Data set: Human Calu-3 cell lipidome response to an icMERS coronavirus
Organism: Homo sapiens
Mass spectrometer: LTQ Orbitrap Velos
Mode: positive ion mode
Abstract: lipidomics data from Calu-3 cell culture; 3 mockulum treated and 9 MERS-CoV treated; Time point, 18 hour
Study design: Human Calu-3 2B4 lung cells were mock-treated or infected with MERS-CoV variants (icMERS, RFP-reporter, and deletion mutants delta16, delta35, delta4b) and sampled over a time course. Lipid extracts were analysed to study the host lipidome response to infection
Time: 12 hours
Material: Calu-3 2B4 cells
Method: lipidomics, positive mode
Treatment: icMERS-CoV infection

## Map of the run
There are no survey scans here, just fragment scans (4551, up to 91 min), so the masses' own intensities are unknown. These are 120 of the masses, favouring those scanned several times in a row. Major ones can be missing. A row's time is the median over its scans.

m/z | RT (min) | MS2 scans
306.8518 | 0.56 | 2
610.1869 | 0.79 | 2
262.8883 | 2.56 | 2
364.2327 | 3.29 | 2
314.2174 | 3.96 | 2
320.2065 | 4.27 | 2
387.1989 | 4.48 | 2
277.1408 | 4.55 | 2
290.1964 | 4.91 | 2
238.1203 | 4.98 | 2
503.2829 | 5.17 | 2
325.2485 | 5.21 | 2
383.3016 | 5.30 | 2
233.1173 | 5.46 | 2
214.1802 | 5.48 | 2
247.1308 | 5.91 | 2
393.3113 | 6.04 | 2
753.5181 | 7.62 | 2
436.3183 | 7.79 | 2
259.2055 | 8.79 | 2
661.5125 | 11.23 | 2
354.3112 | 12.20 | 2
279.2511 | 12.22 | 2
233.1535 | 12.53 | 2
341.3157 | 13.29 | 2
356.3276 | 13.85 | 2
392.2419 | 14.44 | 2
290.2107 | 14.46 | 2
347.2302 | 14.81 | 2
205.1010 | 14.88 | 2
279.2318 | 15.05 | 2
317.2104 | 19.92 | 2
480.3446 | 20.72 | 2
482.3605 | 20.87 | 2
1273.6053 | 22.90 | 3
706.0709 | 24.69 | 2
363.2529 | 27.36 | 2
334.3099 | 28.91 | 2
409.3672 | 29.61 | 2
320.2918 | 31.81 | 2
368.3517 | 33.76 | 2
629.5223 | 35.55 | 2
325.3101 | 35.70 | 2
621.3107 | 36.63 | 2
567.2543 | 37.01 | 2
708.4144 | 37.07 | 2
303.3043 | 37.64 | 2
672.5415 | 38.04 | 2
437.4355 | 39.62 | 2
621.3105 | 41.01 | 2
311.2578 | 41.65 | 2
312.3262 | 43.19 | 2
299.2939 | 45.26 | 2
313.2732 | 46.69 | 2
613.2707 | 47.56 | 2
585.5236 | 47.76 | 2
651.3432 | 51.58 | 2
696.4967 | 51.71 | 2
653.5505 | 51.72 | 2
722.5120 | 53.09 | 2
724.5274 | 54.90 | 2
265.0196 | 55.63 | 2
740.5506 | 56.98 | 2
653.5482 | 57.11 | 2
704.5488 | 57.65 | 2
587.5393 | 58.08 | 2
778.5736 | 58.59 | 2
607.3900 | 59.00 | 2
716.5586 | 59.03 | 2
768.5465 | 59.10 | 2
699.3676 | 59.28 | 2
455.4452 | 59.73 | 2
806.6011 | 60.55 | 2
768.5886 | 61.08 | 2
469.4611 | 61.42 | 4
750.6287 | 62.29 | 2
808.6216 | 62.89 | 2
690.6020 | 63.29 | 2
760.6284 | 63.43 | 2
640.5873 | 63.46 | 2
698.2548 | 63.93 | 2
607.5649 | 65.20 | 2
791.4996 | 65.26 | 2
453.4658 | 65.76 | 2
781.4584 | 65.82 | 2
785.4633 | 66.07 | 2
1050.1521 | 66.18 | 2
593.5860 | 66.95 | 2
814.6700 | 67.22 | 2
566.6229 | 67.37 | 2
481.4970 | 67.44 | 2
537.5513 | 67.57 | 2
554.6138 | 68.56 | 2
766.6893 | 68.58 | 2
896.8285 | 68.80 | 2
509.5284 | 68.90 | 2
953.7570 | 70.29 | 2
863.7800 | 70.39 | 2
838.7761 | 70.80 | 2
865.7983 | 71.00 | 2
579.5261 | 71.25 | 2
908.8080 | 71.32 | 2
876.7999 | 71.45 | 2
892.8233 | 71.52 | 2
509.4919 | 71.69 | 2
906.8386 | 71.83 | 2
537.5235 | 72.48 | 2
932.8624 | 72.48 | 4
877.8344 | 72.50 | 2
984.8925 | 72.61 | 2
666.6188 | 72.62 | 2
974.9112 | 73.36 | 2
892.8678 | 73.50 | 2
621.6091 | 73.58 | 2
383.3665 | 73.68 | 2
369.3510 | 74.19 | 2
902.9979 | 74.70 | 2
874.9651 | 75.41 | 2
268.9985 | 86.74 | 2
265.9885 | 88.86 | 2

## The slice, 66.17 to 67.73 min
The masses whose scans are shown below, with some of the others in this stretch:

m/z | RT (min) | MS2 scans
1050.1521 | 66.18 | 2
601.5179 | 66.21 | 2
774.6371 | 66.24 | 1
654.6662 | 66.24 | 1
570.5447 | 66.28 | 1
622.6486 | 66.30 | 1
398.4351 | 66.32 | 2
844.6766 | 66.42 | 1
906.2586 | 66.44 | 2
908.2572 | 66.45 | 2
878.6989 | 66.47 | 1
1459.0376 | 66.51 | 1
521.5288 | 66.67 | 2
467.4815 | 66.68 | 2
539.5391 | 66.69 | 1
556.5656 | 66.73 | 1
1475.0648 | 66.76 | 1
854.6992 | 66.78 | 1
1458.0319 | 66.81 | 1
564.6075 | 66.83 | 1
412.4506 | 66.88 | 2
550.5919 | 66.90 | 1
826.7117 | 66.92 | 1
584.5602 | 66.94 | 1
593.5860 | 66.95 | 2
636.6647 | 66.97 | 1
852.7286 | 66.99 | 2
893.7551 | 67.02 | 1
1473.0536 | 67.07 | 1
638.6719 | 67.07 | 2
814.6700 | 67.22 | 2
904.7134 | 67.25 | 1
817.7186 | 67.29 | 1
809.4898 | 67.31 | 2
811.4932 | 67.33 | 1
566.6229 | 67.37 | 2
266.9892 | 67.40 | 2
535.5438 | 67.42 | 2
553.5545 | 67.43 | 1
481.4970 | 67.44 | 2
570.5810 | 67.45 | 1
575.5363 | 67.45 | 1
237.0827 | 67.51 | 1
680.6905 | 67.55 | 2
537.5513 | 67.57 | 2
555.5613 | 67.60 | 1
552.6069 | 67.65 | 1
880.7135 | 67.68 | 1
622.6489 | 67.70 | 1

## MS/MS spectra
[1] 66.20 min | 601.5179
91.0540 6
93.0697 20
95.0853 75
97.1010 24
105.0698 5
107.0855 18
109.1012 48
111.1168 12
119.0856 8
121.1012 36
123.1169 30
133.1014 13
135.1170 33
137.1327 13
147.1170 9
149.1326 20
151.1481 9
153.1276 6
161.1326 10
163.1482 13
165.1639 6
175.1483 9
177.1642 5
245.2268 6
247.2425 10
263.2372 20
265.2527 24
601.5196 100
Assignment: C39H69O4+; most likely C39H70O5 as [M+H-H2O]+. No structure assigned. (p = 0.84).
Fragment ions: m/z 601.5196 C39H69O4+ precursor | m/z 265.2527 C18H33O+ | m/z 263.2372 C18H31O+ | m/z 247.2425 C18H31+ | m/z 245.2268 C18H29+ | m/z 177.1642 C13H21+ | m/z 175.1483 C13H19+ | m/z 165.1639 C12H21+ | m/z 163.1482 C12H19+ | m/z 161.1326 C12H17+ | m/z 153.1276 C10H17O+ | m/z 151.1481 C11H19+ | m/z 149.1326 C11H17+ | m/z 147.1170 C11H15+ | m/z 137.1327 C10H17+ | m/z 135.1170 C10H15+ | m/z 133.1014 C10H13+ | m/z 123.1169 C9H15+ | m/z 121.1012 C9H13+ | m/z 119.0856 C9H11+ | m/z 111.1168 C8H15+ | m/z 109.1012 C8H13+ | m/z 107.0855 C8H11+ | m/z 105.0698 C8H9+ | m/z 97.1010 C7H13+ | m/z 95.0853 C7H11+ | m/z 93.0697 C7H9+ | m/z 91.0540 C7H7+

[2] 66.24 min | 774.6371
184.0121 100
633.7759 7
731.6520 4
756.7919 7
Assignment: Tentative composition C44H89NO7P+. A better scan would help confirm this.

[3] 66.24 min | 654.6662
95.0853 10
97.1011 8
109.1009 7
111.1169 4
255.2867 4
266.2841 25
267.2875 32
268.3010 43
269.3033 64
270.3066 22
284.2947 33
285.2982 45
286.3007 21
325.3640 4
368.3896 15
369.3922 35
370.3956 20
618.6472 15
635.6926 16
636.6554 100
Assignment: Tentative composition C42H86NO3+. What was isolated is the M+2 isotope of that ion.

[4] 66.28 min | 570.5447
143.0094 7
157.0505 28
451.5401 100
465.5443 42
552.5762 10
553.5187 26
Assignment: Tentative composition C35H72NO4+.

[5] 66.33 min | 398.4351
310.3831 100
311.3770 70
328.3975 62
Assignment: Ion formula C26H56NO+; adduct and structure open. A better scan would help confirm this. Much of the strong signal is not assigned to this ion.

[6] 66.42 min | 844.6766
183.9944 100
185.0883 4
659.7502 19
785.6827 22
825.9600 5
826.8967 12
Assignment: Tentative composition C48H95NO8P+. A better scan would help confirm this. (p = 0.65)

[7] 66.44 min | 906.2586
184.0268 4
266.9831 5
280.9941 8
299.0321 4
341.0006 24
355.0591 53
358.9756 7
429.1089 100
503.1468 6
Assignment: Likely siloxane background ion. A better scan would help confirm this. (p = 0.93)

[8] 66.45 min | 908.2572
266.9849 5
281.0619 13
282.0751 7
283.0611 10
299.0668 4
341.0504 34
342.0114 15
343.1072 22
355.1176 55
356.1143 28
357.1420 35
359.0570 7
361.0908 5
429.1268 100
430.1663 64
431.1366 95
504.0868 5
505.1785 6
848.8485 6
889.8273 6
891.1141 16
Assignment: Likely siloxane background ion. A better scan would help confirm this. (p = 0.93)

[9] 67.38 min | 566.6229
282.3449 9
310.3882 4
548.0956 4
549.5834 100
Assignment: Tentative composition C38H80NO+.

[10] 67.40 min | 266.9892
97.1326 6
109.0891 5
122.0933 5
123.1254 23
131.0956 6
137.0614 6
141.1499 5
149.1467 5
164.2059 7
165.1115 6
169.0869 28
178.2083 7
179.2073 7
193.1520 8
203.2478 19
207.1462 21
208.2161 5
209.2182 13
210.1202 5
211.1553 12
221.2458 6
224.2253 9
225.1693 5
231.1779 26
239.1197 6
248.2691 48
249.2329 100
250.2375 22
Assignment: Likely inorganic or metal-containing ion. A better scan would help confirm this. (p = 0.78)

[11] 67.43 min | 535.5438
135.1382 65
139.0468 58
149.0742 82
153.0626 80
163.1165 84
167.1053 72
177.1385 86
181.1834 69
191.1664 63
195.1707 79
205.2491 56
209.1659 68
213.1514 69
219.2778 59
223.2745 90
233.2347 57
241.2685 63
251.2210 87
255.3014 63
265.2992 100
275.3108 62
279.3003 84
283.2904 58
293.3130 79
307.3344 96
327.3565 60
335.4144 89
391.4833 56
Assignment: Likely inorganic or metal-containing ion. A better scan would help confirm this. (p = 0.78)

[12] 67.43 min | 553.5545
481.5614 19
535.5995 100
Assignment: Likely inorganic or metal-containing ion. A better scan would help confirm this. (p = 0.78)

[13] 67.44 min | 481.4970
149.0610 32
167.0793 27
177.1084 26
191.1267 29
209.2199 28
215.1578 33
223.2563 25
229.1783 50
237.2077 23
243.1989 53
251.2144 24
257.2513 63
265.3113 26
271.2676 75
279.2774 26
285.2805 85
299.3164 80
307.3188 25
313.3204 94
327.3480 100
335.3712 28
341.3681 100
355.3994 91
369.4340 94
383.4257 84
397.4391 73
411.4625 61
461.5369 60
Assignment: Tentative composition C32H65O2+. A better scan would help confirm this. Much of the strong signal is not assigned to this ion.

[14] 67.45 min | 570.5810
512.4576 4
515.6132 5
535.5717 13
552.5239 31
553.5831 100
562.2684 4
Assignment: Tentative composition C36H76NO3+. A better scan would help confirm this.

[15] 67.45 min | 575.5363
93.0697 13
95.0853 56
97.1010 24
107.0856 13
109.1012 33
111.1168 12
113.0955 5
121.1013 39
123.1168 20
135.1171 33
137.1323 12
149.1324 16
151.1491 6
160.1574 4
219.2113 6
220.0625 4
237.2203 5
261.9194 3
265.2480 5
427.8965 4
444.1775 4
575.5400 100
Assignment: Tentative composition C36H72NaO3+. Another ion of the same compound would help confirm this. (p = 0.70).
Fragment ions: m/z 575.5400 C36H72NaO3+ precursor | m/z 219.2113 C16H27+ | m/z 151.1491 C11H19+ | m/z 149.1324 C11H17+ | m/z 137.1323 C10H17+ | m/z 135.1171 C10H15+ | m/z 123.1168 C9H15+ | m/z 121.1013 C9H13+ | m/z 113.0955 C7H13O+ | m/z 111.1168 C8H15+ | m/z 109.1012 C8H13+ | m/z 107.0856 C8H11+ | m/z 97.1010 C7H13+ | m/z 95.0853 C7H11+ | m/z 93.0697 C7H9+

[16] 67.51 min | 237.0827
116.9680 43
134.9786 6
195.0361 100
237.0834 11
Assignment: Likely inorganic or metal-containing ion. (p = 0.93)

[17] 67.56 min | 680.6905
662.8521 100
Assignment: Ion formula C44H90NO3+; adduct and structure open. A better scan would help confirm this. Much of the strong signal is not assigned to this ion.

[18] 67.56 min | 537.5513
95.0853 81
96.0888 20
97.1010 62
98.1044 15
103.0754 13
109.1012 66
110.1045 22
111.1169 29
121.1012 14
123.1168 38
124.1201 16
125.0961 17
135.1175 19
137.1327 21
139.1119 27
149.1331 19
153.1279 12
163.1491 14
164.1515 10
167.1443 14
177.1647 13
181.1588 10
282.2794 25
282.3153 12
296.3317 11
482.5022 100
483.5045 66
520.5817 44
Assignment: By mass alone: 153.1279 C10H17O+, 149.1331 C11H17+, 139.1119 C9H15O+, 137.1327 C10H17+, 135.1175 C10H15+, 125.0961 C8H13O+, 123.1168 C9H15+, 121.1012 C9H13+, 111.1169 C8H15+, 109.1012 C8H13+, 103.0754 C5H11O2+, 97.1010 C7H13+, 95.0853 C7H11+. No confident formula. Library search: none.

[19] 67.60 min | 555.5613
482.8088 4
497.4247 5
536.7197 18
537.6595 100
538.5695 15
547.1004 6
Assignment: Likely inorganic or metal-containing ion. (p = 0.65)

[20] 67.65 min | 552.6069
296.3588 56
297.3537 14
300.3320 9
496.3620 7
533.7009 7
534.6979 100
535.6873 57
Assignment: Likely inorganic or metal-containing ion. A better scan would help confirm this. (p = 0.78)

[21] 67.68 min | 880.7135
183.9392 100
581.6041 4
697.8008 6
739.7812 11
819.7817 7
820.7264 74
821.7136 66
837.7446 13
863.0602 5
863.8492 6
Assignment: Tentative composition C52H99NO7P+.

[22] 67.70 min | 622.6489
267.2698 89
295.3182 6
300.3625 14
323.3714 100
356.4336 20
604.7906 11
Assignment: Tentative composition C41H84NO2+. A better scan would help confirm this. Much of the strong signal is not assigned to this ion.

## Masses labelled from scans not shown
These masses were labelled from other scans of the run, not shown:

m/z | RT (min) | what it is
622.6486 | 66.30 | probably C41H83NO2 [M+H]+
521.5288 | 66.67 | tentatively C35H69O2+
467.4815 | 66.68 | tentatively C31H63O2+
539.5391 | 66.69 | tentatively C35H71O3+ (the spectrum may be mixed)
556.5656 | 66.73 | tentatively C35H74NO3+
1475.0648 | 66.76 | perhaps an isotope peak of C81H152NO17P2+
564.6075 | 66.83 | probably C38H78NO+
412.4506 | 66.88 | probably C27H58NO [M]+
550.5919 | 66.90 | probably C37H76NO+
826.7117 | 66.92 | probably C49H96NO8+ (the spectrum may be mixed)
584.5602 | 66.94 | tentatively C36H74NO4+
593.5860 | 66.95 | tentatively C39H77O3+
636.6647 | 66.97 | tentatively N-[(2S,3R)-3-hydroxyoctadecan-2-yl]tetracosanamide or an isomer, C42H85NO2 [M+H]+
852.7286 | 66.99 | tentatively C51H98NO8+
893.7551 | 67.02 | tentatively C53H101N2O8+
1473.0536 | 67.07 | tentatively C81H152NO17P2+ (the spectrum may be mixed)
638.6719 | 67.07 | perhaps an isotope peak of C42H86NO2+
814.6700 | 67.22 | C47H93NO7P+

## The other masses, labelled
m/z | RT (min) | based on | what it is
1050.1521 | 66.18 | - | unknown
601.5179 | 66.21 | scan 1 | probably C39H70O5 [M+H-H2O]+
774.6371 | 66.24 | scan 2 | tentatively C44H89NO7P+
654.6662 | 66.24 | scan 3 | perhaps an isotope peak of C42H86NO3+
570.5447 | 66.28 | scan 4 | tentatively C35H72NO4+
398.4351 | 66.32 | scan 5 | probably C26H56NO+ (the spectrum may be mixed)
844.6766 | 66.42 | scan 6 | tentatively C48H95NO8P+
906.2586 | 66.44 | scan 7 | probably a siloxane background ion
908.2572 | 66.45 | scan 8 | probably a siloxane background ion
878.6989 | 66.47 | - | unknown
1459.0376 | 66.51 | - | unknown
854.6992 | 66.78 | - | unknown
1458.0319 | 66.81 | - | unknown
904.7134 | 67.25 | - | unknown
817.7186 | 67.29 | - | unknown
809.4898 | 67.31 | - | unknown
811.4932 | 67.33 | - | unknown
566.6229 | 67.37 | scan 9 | tentatively C38H80NO+
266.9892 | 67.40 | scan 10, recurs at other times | probably an inorganic or metal-containing ion (perhaps background, or a peak's tail)
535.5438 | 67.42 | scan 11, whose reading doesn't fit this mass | unknown
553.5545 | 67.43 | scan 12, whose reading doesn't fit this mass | unknown
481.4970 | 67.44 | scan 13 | tentatively C32H65O2+ (the spectrum may be mixed)
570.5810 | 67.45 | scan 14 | tentatively C36H76NO3+
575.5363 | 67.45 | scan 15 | tentatively C36H72NaO3+
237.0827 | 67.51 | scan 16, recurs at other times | probably an inorganic or metal-containing ion (perhaps background, or a peak's tail)
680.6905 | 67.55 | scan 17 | probably C44H90NO3+ (the spectrum may be mixed)
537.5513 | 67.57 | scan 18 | unknown
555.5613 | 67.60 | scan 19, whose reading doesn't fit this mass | unknown
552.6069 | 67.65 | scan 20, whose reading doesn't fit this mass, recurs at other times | unknown (perhaps background, or a peak's tail)
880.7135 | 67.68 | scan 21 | tentatively C52H99NO7P+
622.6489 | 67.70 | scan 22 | tentatively C41H84NO2+ (the spectrum may be mixed)